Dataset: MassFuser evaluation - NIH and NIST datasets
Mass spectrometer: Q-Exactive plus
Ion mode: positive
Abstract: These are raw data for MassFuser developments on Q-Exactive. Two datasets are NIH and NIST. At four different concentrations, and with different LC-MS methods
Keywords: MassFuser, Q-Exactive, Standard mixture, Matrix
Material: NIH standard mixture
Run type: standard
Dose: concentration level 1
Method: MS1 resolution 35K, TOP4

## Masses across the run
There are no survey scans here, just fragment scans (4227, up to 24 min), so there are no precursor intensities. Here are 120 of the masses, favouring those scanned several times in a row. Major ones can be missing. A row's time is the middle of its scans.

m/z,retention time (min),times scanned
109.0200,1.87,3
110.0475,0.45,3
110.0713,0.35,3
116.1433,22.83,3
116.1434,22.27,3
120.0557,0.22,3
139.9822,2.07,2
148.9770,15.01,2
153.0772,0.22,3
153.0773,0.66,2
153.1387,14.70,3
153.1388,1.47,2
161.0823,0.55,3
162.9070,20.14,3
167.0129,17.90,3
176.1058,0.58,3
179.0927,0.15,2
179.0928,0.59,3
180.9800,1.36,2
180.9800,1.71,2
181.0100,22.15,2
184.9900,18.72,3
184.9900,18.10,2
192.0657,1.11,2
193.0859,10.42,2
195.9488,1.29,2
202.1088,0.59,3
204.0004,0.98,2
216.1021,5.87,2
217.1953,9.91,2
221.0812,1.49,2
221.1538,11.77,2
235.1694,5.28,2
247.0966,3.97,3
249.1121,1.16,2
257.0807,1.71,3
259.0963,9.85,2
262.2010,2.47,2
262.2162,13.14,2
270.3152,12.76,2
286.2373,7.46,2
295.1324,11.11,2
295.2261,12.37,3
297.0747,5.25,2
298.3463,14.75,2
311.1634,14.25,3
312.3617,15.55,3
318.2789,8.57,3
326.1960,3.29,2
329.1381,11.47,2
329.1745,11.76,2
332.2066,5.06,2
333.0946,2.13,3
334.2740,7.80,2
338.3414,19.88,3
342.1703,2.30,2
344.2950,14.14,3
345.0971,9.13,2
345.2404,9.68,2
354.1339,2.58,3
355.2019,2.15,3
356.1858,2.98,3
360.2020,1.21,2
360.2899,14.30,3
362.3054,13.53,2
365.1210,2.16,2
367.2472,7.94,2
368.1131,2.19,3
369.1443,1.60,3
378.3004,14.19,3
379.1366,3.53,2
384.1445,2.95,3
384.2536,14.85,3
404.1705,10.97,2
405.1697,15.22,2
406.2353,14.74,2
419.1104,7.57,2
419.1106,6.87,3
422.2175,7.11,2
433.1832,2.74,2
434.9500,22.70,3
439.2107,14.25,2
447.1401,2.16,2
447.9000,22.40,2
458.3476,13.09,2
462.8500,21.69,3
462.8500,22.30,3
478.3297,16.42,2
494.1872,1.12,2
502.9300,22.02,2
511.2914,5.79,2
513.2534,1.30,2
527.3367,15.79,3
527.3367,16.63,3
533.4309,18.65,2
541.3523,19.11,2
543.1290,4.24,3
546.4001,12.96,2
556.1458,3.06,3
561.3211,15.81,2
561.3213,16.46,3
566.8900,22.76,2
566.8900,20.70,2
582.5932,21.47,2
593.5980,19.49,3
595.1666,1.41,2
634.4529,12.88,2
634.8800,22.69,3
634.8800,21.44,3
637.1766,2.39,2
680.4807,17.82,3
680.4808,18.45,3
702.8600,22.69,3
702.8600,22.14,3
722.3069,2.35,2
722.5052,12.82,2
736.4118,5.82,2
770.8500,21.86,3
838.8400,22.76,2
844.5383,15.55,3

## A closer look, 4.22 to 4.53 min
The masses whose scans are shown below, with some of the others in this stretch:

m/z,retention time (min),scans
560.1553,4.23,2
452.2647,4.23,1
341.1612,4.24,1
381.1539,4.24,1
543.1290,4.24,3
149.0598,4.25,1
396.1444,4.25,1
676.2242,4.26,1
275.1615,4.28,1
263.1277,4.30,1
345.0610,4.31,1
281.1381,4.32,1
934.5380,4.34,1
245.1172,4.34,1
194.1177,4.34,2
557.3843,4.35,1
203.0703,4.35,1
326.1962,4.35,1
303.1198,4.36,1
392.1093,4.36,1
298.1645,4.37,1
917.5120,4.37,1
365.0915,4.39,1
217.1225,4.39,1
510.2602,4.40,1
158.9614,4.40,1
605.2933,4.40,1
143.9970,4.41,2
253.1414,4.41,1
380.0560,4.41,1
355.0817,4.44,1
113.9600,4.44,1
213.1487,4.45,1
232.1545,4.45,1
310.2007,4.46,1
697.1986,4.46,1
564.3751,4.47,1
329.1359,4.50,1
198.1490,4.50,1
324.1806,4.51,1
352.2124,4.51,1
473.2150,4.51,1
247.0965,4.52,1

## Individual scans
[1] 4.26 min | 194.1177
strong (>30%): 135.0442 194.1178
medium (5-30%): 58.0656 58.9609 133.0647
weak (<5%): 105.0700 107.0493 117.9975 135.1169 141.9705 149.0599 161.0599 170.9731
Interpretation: Tentatively (4-carboxyphenyl)methyl-trimethylazanium, C[N+](C)(C)Cc1ccc(C(=O)O)cc1 (C11H16NO2, [M]+). Estimated probability 0.54.
Ranked candidates for C11H16NO2 [M]+:
(4-carboxyphenyl)methyl-trimethylazanium, C[N+](C)(C)Cc1ccc(C(=O)O)cc1 (54%)
(3-carboxyphenyl)methyl-trimethylazanium, C[N+](C)(C)Cc1cccc(C(=O)O)c1 (6%)
something else (40%)
Peak assignments:
194.1178: C11H16NO2+ precursor
135.0442: C8H7O2+
133.0647: C9H9O+
107.0493: C7H7O+
105.0700: C8H9+
58.0656: C3H8N+

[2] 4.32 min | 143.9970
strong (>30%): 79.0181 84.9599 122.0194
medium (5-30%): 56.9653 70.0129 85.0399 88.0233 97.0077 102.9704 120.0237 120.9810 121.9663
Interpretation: Reads as inorganic or metal-containing ion. This scan alone may not settle the call. Estimated probability 0.78.

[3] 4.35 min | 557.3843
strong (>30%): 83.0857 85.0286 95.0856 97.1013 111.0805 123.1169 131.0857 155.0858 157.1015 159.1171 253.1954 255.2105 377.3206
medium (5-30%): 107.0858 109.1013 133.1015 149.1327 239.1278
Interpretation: Ion formula C34H53O6+; adduct and structure open. Estimated probability 0.93.
Peak assignments:
377.3206: C28H41+
255.2105: C19H27+
253.1954: C19H25+
239.1278: C13H19O4+
159.1171: C12H15+
157.1015: C12H13+
155.0858: C12H11+
149.1327: C11H17+
133.1015: C10H13+
131.0857: C10H11+
123.1169: C9H15+
111.0805: C7H11O+
109.1013: C8H13+
107.0858: C8H11+
97.1013: C7H13+
95.0856: C7H11+
85.0286: C4H5O2+
83.0857: C6H11+

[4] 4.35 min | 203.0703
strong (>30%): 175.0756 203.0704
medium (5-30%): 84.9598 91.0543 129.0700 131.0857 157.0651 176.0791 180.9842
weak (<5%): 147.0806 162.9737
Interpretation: Ion formula C12H11O3+; adduct and structure open. Estimated probability 1.00.
Peak assignments:
203.0704: C12H11O3+ precursor
175.0756: C11H11O2+
157.0651: C11H9O+
131.0857: C10H11+
129.0700: C10H9+
91.0543: C7H7+

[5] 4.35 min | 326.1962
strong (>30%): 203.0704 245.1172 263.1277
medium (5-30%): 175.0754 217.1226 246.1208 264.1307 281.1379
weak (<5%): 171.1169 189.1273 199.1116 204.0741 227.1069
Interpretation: C17H28NO5+; most likely C17H24O5 as [M+NH4]+. No structure assigned. Estimated probability 0.97.
Ranked candidates for C17H24O5 [M+NH4]+:
CCOC(=O)C1=CC2C(C(C)C)CCC3(CO3)C2C(=O)OC1 (31%)
something else (69%)
Peak assignments:
281.1379: C15H21O5+
263.1277: C15H19O4+
245.1172: C15H17O3+
227.1069: C15H15O2+
217.1226: C14H17O2+
189.1273: C13H17O+
175.0754: C11H11O2+

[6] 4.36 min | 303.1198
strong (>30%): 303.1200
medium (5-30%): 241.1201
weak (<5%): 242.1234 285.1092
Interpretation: C15H20NaO5+; most likely C15H20O5 as [M+Na]+. No structure assigned. Estimated probability 0.92. Likely class: Prenol lipids. This ion alone may not settle the call.
Peak assignments:
303.1200: C15H20NaO5+ precursor
285.1092: C15H18NaO4+
241.1201: C14H18NaO2+

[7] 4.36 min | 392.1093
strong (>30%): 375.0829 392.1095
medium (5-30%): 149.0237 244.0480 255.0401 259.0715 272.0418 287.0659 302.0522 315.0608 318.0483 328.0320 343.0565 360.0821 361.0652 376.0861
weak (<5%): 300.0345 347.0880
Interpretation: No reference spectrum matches. Tentative formulas, best first: C15H20F2N3O5S+, score 0.54. If C15H20F2N3O5S+: assigned product ions: 375.0829 C15H17F2N2O5S+, 361.0652 C14H15F2N2O5S+, 360.0821 C14H16F2N3O4S+, 347.0880 C14H17F2N2O4S+, 343.0565 C14H13F2N2O4S+, 315.0608 C13H13F2N2O3S+, 300.0345 C12H11FNO5S+, 287.0659 C12H13F2N2O2S+, 255.0401 C11H9F2N2OS+. Neutral losses: NH3 to 375.0829, CH4O to 360.0821.

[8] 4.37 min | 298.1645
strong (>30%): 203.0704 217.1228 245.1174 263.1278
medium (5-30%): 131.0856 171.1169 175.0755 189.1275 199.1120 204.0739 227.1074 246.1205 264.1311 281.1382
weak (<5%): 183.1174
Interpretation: Comes out with scan 6, and the two masses fit one molecule, C15H20O5, as [M+Na]+ there and [M+NH4]+ here. So this ion is probably C15H24NO5+.
Ranked candidates for C15H20O5 [M+NH4]+:
Koningic acid, CC(C)C1CCC2(CO2)C2C(=O)OCC(C(=O)O)=CC12 (12%)
CC(C)C1CCC2=C(C(=O)OC2)C1C=C(CO)C(=O)O (4%)
something else (84%)
Peak assignments:
281.1382: C15H21O5+
263.1278: C15H19O4+
245.1174: C15H17O3+
227.1074: C15H15O2+
217.1228: C14H17O2+
203.0704: C12H11O3+
199.1120: C14H15O+
189.1275: C13H17O+
171.1169: C13H15+
131.0856: C10H11+

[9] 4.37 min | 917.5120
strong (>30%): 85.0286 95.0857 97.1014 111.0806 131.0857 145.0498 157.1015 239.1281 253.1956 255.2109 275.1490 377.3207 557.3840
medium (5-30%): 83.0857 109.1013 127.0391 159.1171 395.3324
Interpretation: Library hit: CC(C)=C(C)CC(OC1OC(CO)C(O)C(O)C1O)C(C)C1CCC2C3CC=C4CC(OC5OC(COC6OC(CO)C(O)C(O)C6O)C(O)C(O)C5O)CC(O)C4(C)C3CCC12C; C46H76O18; [M+H]+. Isomers are not excluded.
Peak assignments:
395.3324: C28H43O+
377.3207: C28H41+
275.1490: C13H23O6+
255.2109: C19H27+
253.1956: C19H25+
239.1281: C13H19O4+
159.1171: C12H15+
157.1015: C12H13+
145.0498: C6H9O4+
131.0857: C10H11+
127.0391: C6H7O3+
111.0806: C7H11O+
109.1013: C8H13+
97.1014: C7H13+
95.0857: C7H11+
85.0286: C4H5O2+
83.0857: C6H11+

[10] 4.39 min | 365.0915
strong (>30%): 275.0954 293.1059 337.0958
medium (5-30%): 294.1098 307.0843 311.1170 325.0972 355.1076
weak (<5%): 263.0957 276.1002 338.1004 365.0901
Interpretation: Reads as metal adduct ion. Estimated probability 0.72.

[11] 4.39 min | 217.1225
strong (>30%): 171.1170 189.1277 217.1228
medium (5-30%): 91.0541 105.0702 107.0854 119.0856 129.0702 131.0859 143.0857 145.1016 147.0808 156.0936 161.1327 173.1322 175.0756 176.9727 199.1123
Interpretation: Ion formula C14H17O2+; adduct and structure open. Estimated probability 1.00.
Peak assignments:
217.1228: C14H17O2+ precursor
199.1123: C14H15O+
189.1277: C13H17O+
175.0756: C11H11O2+
173.1322: C13H17+
171.1170: C13H15+
161.1327: C12H17+
156.0936: C12H12+•
147.0808: C10H11O+
145.1016: C11H13+
143.0857: C11H11+
131.0859: C10H11+
129.0702: C10H9+
119.0856: C9H11+
107.0854: C8H11+
105.0702: C8H9+
91.0541: C7H7+

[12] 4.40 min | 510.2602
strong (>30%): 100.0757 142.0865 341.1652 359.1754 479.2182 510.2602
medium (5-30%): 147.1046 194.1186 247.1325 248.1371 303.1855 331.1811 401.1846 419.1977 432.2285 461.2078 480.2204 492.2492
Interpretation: Tentative composition C28H36N3O6+. Estimated probability 0.52.
Peak assignments:
510.2602: C28H36N3O6+ precursor
492.2492: C28H34N3O5+
479.2182: C27H31N2O6+
461.2078: C27H29N2O5+
432.2285: C26H30N3O3+
419.1977: C25H27N2O4+
401.1846: C25H25N2O3+
359.1754: C23H23N2O2+
331.1811: C22H23N2O+
303.1855: C21H23N2+
247.1325: C15H19O3+
194.1186: C11H16NO2+
147.1046: C10H13N+•
142.0865: C7H12NO2+
100.0757: C5H10NO+

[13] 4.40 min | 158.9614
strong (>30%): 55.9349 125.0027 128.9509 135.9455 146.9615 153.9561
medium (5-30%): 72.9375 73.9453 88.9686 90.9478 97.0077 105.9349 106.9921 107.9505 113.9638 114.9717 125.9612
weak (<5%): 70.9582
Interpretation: Reads as salt cluster ion. Estimated probability 0.80.

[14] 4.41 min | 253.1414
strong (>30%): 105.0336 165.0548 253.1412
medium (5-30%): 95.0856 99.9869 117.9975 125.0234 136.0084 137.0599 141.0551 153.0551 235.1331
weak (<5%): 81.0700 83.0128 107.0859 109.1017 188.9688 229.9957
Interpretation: Tentative composition C12H22NaO4+. This spectrum alone may not be enough to confirm it.

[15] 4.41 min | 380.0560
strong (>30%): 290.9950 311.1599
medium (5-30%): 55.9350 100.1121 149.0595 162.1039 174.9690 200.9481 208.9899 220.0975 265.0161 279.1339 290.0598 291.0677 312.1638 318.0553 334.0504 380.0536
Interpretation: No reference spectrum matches. Formula: undetermined. Neutral losses: CH2O2 to 334.0504. Fragments with one fitting formula: 100.1121 C6H14N+.

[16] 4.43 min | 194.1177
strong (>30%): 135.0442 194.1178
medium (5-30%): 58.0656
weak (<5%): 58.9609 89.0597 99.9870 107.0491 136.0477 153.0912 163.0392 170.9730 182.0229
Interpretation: Tentatively (4-carboxyphenyl)methyl-trimethylazanium, C[N+](C)(C)Cc1ccc(C(=O)O)cc1 (C11H16NO2, [M]+). Estimated probability 0.54.
Ranked candidates for C11H16NO2 [M]+:
(4-carboxyphenyl)methyl-trimethylazanium, C[N+](C)(C)Cc1ccc(C(=O)O)cc1 (54%)
(3-carboxyphenyl)methyl-trimethylazanium, C[N+](C)(C)Cc1cccc(C(=O)O)c1 (6%)
something else (40%)
Peak assignments:
194.1178: C11H16NO2+ precursor
153.0912: C9H13O2+
135.0442: C8H7O2+
107.0491: C7H7O+
58.0656: C3H8N+

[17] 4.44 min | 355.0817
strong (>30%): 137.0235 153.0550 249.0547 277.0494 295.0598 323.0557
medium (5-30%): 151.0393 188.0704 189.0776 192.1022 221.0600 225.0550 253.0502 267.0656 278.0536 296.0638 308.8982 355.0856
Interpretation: Tentative composition C19H15O7+. Estimated probability 0.67.
Peak assignments:
355.0856: C19H15O7+ precursor
323.0557: C18H11O6+
295.0598: C17H11O5+
277.0494: C17H9O4+
267.0656: C16H11O4+
253.0502: C15H9O4+
249.0547: C16H9O3+
225.0550: C14H9O3+
221.0600: C15H9O2+
153.0550: C8H9O3+
151.0393: C8H7O3+
137.0235: C7H5O3+

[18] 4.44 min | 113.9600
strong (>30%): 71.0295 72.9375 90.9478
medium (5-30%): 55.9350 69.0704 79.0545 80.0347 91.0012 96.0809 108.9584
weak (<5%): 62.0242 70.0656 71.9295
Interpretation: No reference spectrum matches. Formula: undetermined.

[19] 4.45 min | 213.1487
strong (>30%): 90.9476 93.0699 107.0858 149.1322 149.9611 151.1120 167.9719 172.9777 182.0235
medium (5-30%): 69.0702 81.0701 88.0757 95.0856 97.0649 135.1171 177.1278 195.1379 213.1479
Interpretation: Ion formula C12H21O3+; adduct and structure open. Estimated probability 1.00.
Peak assignments:
213.1479: C12H21O3+ precursor
195.1379: C12H19O2+
177.1278: C12H17O+
151.1120: C10H15O+
149.1322: C11H17+
135.1171: C10H15+
107.0858: C8H11+
97.0649: C6H9O+
95.0856: C7H11+
93.0699: C7H9+
81.0701: C6H9+
69.0702: C5H9+

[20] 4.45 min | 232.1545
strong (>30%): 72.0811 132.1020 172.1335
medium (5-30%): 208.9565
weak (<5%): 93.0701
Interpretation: methyl 2-[(2-hydroxy-3-methylbutanoyl)amino]-3-methylbutanoate [IIN-based: Match], C11H21NO4, [M+H]+, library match (level 2). SMILES COC(=O)C(NC(=O)C(O)C(C)C)C(C)C.
Peak assignments:
172.1335: C9H18NO2+ from *C(NC(=O)C(O)C(C)C)C(C)C
132.1020: C6H14NO2+ from *NC(C(=O)OC)C(C)C
72.0811: C4H10N+ valine immonium

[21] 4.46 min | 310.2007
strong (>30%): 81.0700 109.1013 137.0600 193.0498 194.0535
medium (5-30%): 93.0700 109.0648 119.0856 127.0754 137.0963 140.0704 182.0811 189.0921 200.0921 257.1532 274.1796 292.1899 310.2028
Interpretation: Tentative composition C17H28NO4+. Estimated probability 0.87.
Peak assignments:
310.2028: C17H28NO4+ precursor
292.1899: C17H26NO3+
274.1796: C17H24NO2+
257.1532: C17H21O2+
200.0921: C9H14NO4+
182.0811: C9H12NO3+
140.0704: C7H10NO2+
137.0963: C9H13O+
137.0600: C8H9O2+
127.0754: C7H11O2+
119.0856: C9H11+
109.1013: C8H13+
109.0648: C7H9O+
93.0700: C7H9+
81.0700: C6H9+

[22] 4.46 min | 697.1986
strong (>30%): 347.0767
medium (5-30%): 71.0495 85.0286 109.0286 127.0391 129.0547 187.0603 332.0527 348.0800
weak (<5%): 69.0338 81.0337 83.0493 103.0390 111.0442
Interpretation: Ion formula C31H37O18+; adduct and structure open. Estimated probability 1.00.
Peak assignments:
347.0767: C17H15O8+
332.0527: C16H12O8+•
187.0603: C8H11O5+
129.0547: C6H9O3+
127.0391: C6H7O3+
109.0286: C6H5O2+
103.0390: C4H7O3+
85.0286: C4H5O2+
81.0337: C5H5O+
71.0495: C4H7O+

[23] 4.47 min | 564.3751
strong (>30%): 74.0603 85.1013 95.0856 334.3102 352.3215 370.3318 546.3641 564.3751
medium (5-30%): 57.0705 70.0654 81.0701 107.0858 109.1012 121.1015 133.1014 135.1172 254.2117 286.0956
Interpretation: C28H54NO10+; most likely C28H53NO10 as [M+H]+. No structure assigned. Estimated probability 0.94.
Ranked candidates for C28H53NO10 [M+H]+:
CCCCC(C)C(O)C(CC(C)CC(O)CCCCC(O)CC(O)C(C)N)OC(=O)CC(CC(=O)O)C(=O)O (21%)
CCCCC(C)C(OC(=O)CC(CC(=O)O)C(=O)O)C(O)CC(C)CC(O)CCCCC(O)CC(O)C(C)N (19%)
CCCCC(C)C(O)C(CC(C)CC(O)CCCCCC(O)C(O)C(C)N)OC(=O)CC(CC(=O)O)C(=O)O (5%)
something else (55%)
Peak assignments:
564.3751: C28H54NO10+ precursor
546.3641: C28H52NO9+
370.3318: C22H44NO3+
352.3215: C22H42NO2+
334.3102: C22H40NO+
254.2117: C15H28NO2+
135.1172: C10H15+
133.1014: C10H13+
121.1015: C9H13+
109.1012: C8H13+
107.0858: C8H11+
95.0856: C7H11+
85.1013: C6H13+
81.0701: C6H9+
74.0603: C3H8NO+
70.0654: C4H8N+
57.0705: C4H9+

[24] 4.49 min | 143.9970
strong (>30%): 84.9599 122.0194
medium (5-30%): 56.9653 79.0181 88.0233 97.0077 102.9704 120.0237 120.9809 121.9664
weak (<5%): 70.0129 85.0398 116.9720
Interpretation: Reads as inorganic or metal-containing ion. This scan alone may not settle the call. Estimated probability 0.78.

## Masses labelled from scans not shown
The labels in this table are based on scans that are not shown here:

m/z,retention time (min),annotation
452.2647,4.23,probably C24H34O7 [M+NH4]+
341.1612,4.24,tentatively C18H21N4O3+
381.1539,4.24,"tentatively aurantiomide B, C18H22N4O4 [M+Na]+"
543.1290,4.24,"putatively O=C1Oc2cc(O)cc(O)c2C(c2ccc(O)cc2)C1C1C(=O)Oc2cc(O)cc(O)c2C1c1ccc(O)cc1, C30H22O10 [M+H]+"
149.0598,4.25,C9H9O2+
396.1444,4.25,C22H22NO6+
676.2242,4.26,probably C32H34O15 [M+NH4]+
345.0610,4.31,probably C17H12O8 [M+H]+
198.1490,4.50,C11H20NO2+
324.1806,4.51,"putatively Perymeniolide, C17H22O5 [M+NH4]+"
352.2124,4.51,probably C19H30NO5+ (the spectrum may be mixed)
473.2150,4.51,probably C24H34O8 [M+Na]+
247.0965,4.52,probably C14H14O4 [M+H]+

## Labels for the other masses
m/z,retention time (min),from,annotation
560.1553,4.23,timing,probably [M+NH4]+ of the molecule that gives 543.1290 (C30H22O10)
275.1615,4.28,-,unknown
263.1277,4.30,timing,probably [M+H-H2O]+ of the molecule that gives 298.1645 (C15H20O5)
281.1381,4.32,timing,probably [M+H]+ of the molecule that gives 298.1645 (C15H20O5)
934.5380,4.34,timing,probably [M+NH4]+ of the molecule that gives 917.5120 (C46H76O18)
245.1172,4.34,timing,probably [M+H-2H2O]+ of the molecule that gives 298.1645 (C15H20O5)
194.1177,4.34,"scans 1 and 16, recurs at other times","tentatively (4-carboxyphenyl)methyl-trimethylazanium, C11H16NO2 [M]+, usually a lab contaminant (perhaps background, or a peak's tail)"
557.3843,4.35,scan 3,C34H53O6+
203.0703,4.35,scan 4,C12H11O3+
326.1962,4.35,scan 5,probably C17H24O5 [M+NH4]+
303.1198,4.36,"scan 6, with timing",probably [M+Na]+ of the molecule that gives 298.1645 (C15H20O5)
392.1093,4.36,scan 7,unknown
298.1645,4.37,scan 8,probably C15H20O5 [M+NH4]+
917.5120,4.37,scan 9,"putatively CC(C)=C(C)CC(OC1OC(CO)C(O)C(O)C1O)C(C)C1CCC2C3CC=C4CC(OC5OC(COC6OC(CO)C(O)C(O)C6O)C(O)C(O)C5O)CC(O)C4(C)C3CCC12C or an isomer, C46H76O18 [M+H]+"
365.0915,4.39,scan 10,probably a metal adduct ion
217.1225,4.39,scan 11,C14H17O2+
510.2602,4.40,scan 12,tentatively C28H36N3O6+
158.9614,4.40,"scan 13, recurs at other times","probably a salt cluster ion (perhaps background, or a peak's tail)"
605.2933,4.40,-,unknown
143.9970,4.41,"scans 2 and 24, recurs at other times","probably an inorganic or metal-containing ion (perhaps background, or a peak's tail)"
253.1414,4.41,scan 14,tentatively C12H22NaO4+
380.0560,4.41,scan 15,unknown
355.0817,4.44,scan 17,tentatively C19H15O7+
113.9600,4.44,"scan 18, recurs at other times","unknown (perhaps background, or a peak's tail)"
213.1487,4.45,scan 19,C12H21O3+
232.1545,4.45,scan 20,"putatively methyl 2-[(2-hydroxy-3-methylbutanoyl)amino]-3-methylbutanoate [IIN-based: Match], C11H21NO4 [M+H]+"
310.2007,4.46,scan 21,tentatively C17H28NO4+
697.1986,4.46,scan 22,C31H37O18+
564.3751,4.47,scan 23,probably C28H53NO10 [M+H]+
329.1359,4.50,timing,probably [M+Na]+ of the molecule that gives 324.1806 (putatively Perymeniolide)

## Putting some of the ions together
- At 4.24 min, 2 masses probably come from one molecule, putatively O=C1Oc2cc(O)cc(O)c2C(c2ccc(O)cc2)C1C1C(=O)Oc2cc(O)cc(O)c2C1c1ccc(O)cc1 (C30H22O10): 543.1290 [M+H]+ and 560.1553 [M+NH4]+.
- At 4.37 min, 5 masses probably come from one molecule, C15H20O5: 298.1645 [M+NH4]+, 281.1381 [M+H]+, 303.1198 [M+Na]+, 263.1277 [M+H-H2O]+ and 245.1172 [M+H-2H2O]+.
- At 4.37 min, 2 masses probably come from one molecule, putatively CC(C)=C(C)CC(OC1OC(CO)C(O)C(O)C1O)C(C)C1CCC2C3CC=C4CC(OC5OC(COC6OC(CO)C(O)C(O)C6O)C(O)C(O)C5O)CC(O)C4(C)C3CCC12C or an isomer (C46H76O18): 917.5120 [M+H]+ and 934.5380 [M+NH4]+.
- At 4.51 min, 2 masses probably come from one molecule, putatively Perymeniolide (C17H22O5): 324.1806 [M+NH4]+ and 329.1359 [M+Na]+.